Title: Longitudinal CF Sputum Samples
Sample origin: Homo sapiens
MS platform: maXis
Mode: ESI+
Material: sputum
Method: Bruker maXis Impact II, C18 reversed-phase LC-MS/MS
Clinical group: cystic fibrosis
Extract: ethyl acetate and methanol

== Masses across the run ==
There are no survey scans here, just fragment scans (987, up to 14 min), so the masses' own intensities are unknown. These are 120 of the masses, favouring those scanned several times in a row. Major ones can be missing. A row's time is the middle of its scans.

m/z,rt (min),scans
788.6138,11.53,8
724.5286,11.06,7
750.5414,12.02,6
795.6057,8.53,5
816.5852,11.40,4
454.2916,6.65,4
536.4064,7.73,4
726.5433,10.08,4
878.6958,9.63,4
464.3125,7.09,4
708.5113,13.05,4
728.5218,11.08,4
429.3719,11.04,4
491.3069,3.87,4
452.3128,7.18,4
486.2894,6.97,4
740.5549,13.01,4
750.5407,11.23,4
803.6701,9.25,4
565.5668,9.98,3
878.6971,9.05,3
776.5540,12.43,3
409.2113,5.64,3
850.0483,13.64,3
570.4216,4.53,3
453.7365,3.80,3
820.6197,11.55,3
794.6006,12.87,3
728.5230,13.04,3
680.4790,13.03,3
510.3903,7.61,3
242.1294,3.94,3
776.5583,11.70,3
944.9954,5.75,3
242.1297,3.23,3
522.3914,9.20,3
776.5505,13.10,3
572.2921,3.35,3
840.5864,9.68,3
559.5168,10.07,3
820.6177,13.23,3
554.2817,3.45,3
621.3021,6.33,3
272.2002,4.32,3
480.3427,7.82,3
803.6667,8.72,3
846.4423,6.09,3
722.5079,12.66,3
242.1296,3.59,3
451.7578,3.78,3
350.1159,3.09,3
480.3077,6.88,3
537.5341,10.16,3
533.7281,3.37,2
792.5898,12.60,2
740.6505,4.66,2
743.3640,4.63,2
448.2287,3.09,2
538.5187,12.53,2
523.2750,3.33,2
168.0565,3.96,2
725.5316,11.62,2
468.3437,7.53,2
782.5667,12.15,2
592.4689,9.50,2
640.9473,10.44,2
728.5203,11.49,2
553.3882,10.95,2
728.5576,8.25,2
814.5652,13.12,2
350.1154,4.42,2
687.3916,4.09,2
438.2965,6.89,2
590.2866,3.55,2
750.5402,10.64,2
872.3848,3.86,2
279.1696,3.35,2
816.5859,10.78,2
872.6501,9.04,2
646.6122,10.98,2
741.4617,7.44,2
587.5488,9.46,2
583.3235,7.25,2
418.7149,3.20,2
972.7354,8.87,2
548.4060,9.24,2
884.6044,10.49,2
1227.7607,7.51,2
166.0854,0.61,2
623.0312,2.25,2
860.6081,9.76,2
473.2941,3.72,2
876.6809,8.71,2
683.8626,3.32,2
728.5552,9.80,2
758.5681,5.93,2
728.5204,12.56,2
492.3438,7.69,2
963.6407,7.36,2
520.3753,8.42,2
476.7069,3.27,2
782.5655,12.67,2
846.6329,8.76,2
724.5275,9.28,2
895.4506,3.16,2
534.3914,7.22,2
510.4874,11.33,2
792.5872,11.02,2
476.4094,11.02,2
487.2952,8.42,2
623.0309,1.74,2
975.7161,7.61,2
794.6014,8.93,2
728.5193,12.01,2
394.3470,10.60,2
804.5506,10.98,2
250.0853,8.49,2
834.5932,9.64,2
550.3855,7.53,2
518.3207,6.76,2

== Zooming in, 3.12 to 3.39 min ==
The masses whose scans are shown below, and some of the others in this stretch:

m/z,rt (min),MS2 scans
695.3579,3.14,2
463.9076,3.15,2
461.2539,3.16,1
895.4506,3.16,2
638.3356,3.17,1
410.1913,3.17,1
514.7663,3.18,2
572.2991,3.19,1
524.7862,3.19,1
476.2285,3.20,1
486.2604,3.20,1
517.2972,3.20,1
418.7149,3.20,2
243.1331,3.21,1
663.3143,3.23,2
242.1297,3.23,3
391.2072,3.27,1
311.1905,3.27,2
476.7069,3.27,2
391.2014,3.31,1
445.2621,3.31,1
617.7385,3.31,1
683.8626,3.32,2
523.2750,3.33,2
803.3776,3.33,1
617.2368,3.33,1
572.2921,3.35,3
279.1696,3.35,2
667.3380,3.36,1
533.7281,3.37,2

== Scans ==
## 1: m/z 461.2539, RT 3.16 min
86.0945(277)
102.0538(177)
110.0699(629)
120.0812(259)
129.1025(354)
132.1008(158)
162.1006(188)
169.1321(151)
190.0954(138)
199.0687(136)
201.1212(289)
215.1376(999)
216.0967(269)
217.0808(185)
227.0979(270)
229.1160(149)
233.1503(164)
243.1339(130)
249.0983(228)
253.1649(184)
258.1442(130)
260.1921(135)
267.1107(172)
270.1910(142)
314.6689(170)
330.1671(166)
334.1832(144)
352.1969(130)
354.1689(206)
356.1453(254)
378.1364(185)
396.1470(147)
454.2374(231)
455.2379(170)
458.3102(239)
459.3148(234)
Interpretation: Low-mass fragments fit 110.0699 C5H8N3+, 102.0538 C4H8NO2+. Commonly read as 110.0699 (histidine immonium), though other structures fit.

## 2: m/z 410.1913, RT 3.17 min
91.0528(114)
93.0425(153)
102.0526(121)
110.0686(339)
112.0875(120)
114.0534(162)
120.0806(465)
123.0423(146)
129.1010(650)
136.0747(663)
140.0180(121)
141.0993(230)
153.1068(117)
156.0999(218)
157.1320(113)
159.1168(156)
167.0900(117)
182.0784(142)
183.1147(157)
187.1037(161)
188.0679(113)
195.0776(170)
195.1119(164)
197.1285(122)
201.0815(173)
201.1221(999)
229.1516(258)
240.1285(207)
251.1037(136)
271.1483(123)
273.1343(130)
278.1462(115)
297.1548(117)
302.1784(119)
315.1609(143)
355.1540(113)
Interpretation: Ion formula probably C19H28N3O7+.
Annotated peaks:
- 297.1548 C15H23NO5+•
- 273.1343 C16H19NO3+•
- 271.1483 C9H23N2O7+
- 201.1221 C9H17N2O3+
- 195.1119 C10H15N2O2+
- 195.0776 C12H9N3+•
- 167.0900 C6H15O5+
- 159.1168 C12H15+
- 157.1320 C8H17N2O+
- 140.0180 C2H6NO6+
- 136.0747 C8H10NO+
- 129.1010 C6H13N2O+
- 120.0806 C8H10N+
- 114.0534 C5H8NO2+
- 91.0528 C7H7+
Ranked candidates for C19H27N3O7 [M+H]+:
- Leu-Asp-Tyr, CC(C)CC(N)C(=O)NC(CC(=O)O)C(=O)NC(Cc1ccc(O)cc1)C(=O)O 0.08
- Asp-Leu-Tyr, CC(C)CC(NC(=O)C(N)CC(=O)O)C(=O)NC(Cc1ccc(O)cc1)C(=O)O 0.07
- Asp-Ile-Tyr, CCC(C)C(NC(=O)C(N)CC(=O)O)C(=O)NC(Cc1ccc(O)cc1)C(=O)O 0.05
- CC(=O)OCC(N)C(=O)NC(C(=O)NC(Cc1ccc(O)cc1)C(=O)O)C(C)C (in silico) 0.04
- other 0.76

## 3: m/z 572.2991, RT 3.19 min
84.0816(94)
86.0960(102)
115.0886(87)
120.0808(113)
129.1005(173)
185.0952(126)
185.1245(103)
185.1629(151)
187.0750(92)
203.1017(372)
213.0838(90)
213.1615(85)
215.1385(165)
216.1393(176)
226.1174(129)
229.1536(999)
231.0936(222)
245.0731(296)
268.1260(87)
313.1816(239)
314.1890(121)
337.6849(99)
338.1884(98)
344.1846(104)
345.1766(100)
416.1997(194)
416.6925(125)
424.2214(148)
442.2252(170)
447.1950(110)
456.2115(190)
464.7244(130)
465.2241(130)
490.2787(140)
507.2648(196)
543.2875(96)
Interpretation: Low-mass fragments fit 120.0808 C8H10N+, 86.0960 C5H12N+.

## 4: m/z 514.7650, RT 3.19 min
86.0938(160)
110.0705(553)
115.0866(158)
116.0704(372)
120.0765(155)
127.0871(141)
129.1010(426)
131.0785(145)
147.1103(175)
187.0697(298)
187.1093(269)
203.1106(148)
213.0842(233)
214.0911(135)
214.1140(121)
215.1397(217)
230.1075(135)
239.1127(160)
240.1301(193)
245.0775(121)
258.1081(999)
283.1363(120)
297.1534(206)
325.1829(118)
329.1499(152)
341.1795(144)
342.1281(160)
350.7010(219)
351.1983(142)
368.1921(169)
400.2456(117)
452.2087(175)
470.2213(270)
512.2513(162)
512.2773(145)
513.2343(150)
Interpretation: Low-mass fragments fit 116.0704 C5H10NO2+, 115.0866 C5H11N2O+, 110.0705 C5H8N3+. Commonly read as 110.0705 (histidine immonium), though other structures fit.

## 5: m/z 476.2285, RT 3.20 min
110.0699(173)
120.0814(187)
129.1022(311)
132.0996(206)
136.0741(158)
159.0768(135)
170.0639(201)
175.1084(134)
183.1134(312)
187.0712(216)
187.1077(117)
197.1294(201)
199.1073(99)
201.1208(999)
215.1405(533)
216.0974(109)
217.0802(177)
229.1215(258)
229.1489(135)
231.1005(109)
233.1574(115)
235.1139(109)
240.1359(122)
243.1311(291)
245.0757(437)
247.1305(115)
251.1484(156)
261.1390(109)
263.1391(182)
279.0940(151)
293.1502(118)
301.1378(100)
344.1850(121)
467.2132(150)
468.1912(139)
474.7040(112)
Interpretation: Precursor loses C5H8O4 to 344.1850. Low-mass fragments fit 129.1022 C6H13N2O+, 110.0699 C5H8N3+. Commonly read as 110.0699 (histidine immonium), though other structures fit.

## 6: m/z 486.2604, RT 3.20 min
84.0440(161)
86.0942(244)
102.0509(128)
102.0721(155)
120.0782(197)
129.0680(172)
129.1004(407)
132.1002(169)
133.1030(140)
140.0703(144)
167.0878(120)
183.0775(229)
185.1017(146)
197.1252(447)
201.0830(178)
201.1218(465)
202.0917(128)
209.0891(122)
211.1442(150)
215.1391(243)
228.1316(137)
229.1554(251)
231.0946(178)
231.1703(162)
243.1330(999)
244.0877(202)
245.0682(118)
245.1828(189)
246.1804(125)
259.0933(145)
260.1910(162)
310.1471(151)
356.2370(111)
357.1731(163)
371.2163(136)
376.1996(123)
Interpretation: Low-mass fragments fit 140.0703 C7H10NO2+, 84.0440 C4H6NO+. Commonly read as 84.0440 (glutamate or glutamine fragment), though other structures fit.

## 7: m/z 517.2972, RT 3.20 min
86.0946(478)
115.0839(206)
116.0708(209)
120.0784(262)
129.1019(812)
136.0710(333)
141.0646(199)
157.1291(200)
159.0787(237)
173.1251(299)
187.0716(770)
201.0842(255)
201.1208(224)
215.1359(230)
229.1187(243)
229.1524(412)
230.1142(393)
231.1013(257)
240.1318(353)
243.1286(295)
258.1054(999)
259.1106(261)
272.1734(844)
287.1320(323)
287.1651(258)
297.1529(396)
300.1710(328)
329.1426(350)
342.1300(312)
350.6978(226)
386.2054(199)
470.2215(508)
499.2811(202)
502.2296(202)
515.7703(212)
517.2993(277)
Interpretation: Likely formula C22H40N6O8 ([M+H]+, ion C22H41N6O8+). This scan alone may not settle the call.
Annotated peaks:
- 517.2993 C22H41N6O8+ (precursor)
- 386.2054 C21H28N3O4+
- 342.1300 C16H22O8+•
- 329.1426 C13H21N4O6+
- 287.1651 C7H23N6O6+
- 287.1320 C11H19N4O5+
- 272.1734 C16H22N3O+
- 243.1286 C6H19N4O6+
- 231.1013 C14H15O3+
- 229.1524 C11H21N2O3+
- 229.1187 C11H13N6+
- 201.0842 C6H11N5O3+•
- 187.0716 C8H7N6+
- 159.0787 C11H11O+
- 141.0646 C6H9N2O2+
- 136.0710 C3H10N3O3+
- 129.1019 C6H13N2O+
- 116.0708 C5H10NO2+

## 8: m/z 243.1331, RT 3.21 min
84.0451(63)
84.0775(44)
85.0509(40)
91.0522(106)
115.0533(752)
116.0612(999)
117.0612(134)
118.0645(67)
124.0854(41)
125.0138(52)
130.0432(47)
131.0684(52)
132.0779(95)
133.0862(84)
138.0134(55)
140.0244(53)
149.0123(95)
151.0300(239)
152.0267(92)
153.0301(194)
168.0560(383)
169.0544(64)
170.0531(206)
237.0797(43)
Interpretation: Likely formula C11H18N2O4 ([M+H]+, ion C11H19N2O4+). Likely class: Carboxylic acids and derivatives. This scan alone may not settle the call.
Annotated peaks:
- 116.0612 C9H8+•
- 115.0533 C9H7+
Ranked candidates for C11H18N2O4 [M+H]+:
- Pyroglutamylleucine, CC(C)CC(NC(=O)C1CCC(=O)N1)C(=O)O 0.10
- other 0.90

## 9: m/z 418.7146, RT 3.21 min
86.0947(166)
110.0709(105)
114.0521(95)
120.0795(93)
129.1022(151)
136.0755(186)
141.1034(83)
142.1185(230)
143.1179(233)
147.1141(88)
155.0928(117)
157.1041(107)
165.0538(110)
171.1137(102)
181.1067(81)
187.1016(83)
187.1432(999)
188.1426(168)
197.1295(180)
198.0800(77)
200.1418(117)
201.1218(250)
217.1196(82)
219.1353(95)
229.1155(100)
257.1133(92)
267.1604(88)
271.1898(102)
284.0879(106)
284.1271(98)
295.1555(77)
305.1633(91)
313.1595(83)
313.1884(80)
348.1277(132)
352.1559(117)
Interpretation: Low-mass fragments fit 136.0755 C8H10NO+, 129.1022 C6H13N2O+, 120.0795 C8H10N+. Commonly read as 136.0755 (tyrosine immonium), though other structures fit.

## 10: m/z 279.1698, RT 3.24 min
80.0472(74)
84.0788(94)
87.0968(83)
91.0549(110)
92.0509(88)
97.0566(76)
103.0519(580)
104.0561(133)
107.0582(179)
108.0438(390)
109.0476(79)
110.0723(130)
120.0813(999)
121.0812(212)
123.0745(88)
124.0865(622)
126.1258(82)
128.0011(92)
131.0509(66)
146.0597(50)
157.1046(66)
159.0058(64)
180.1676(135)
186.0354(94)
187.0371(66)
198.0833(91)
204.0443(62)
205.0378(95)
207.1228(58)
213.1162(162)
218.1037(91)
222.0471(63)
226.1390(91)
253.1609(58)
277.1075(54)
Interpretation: Likely formula C15H22N2O3 ([M+H]+, ion C15H23N2O3+).

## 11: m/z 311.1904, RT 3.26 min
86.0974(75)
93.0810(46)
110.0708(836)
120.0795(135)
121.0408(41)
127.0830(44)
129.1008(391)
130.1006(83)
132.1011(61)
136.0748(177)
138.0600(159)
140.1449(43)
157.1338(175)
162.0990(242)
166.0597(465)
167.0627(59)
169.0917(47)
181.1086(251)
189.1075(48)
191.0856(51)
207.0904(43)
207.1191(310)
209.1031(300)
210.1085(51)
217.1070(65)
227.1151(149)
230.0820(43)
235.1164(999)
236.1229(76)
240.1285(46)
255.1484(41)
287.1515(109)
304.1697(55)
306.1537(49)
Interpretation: Low-mass fragments fit 132.1011 C6H14NO2+, 120.0795 C8H10N+.

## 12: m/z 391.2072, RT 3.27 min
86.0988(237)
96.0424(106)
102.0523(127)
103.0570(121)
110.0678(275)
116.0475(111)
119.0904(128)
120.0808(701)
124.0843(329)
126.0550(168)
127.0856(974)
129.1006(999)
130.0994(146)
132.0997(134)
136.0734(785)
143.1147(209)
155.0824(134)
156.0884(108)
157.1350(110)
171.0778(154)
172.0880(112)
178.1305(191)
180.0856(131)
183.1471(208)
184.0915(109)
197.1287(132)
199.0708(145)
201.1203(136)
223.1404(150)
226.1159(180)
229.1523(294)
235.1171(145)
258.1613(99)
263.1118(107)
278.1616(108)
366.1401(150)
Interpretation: Low-mass fragments fit 126.0550 C6H8NO2+, 120.0808 C8H10N+. Commonly read as 120.0808 (phenylalanine immonium), though other structures fit.

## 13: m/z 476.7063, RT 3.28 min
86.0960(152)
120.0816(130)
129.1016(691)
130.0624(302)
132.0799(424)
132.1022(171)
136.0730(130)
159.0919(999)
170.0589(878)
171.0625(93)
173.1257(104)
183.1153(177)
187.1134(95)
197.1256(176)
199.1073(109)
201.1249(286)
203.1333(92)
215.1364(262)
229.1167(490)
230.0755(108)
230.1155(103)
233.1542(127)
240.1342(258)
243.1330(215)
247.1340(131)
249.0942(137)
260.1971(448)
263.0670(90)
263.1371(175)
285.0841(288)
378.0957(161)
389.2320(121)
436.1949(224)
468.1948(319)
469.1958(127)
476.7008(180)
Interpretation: Low-mass fragments fit 132.0799 C9H10N+, 129.1016 C6H13N2O+, 86.0960 C5H12N+. Commonly read as 86.0960 (leucine or isoleucine immonium), though other structures fit.

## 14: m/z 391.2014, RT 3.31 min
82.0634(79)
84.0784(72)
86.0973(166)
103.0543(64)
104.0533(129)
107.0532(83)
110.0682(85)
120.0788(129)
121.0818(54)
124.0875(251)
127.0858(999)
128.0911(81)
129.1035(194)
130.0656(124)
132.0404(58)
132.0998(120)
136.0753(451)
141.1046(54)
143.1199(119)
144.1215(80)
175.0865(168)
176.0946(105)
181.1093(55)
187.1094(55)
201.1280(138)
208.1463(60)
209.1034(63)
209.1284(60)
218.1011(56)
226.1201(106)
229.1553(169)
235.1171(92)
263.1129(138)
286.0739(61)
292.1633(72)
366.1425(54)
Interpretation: Low-mass fragments fit 136.0753 C8H10NO+, 127.0858 C6H11N2O+, 103.0543 C8H7+. Commonly read as 136.0753 (tyrosine immonium), though other structures fit.

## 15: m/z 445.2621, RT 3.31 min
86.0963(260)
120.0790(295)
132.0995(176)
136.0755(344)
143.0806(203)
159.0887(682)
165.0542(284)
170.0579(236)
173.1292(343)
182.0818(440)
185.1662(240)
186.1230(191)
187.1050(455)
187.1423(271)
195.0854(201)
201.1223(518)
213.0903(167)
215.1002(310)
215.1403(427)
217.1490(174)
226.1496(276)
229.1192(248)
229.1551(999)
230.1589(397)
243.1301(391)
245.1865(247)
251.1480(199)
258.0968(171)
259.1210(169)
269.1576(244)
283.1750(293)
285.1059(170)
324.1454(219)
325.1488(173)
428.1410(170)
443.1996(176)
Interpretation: Likely formula C20H36N4O7 ([M+H]+, ion C20H37N4O7+). This scan alone may not settle the call.
Annotated peaks:
- 325.1488 C16H23NO6+•
- 285.1059 C12H17N2O6+
- 283.1750 C13H23N4O3+
- 269.1576 C11H25O7+
- 258.0968 C11H16NO6+
- 245.1865 C15H23N3+•
- 229.1551 C14H19N3+•
- 229.1192 C13H15N3O+•
- 215.1403 C13H17N3+•
- 213.0903 C14H13O2+
- 201.1223 C9H17N2O3+
- 195.0854 C7H15O6+
- 187.1423 C9H19N2O2+
- 186.1230 C8H16N3O2+
- 182.0818 C12H10N2+•
- 170.0579 C9H6N4+•
- 165.0542 C9H9O3+
- 143.0806 C6H11N2O2+
- 136.0755 C8H10NO+
- 86.0963 C5H12N+

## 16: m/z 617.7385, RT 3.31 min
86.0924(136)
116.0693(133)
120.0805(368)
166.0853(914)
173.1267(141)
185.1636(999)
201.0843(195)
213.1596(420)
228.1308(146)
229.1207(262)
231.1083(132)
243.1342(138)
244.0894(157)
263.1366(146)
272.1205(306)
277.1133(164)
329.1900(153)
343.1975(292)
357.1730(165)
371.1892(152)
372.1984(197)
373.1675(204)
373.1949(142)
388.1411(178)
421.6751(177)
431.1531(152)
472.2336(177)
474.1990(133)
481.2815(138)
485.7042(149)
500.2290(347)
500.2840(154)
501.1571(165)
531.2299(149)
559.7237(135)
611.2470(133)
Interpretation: Low-mass fragments fit 120.0805 C8H10N+, 116.0693 C5H10NO2+. Commonly read as 120.0805 (phenylalanine immonium), though other structures fit.

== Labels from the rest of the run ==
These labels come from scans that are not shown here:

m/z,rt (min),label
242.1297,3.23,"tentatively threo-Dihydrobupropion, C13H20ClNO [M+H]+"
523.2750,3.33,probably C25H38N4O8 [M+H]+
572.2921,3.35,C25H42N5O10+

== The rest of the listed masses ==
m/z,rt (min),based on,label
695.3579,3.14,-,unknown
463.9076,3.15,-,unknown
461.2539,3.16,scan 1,unknown
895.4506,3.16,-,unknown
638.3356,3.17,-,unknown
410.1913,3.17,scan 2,tentatively C19H28N3O7+
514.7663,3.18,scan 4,unknown
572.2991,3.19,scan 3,unknown
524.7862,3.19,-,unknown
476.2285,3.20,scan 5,unknown
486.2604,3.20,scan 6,unknown
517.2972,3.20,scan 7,probably C22H40N6O8 [M+H]+
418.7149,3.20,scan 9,unknown
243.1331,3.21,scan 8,probably C11H18N2O4 [M+H]+
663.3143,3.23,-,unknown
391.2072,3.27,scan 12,unknown
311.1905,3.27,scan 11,unknown
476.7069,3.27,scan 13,unknown
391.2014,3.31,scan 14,unknown
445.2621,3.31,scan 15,probably C20H36N4O7 [M+H]+
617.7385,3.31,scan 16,unknown
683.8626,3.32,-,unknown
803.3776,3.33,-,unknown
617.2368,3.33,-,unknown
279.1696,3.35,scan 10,probably C15H22N2O3 [M+H]+
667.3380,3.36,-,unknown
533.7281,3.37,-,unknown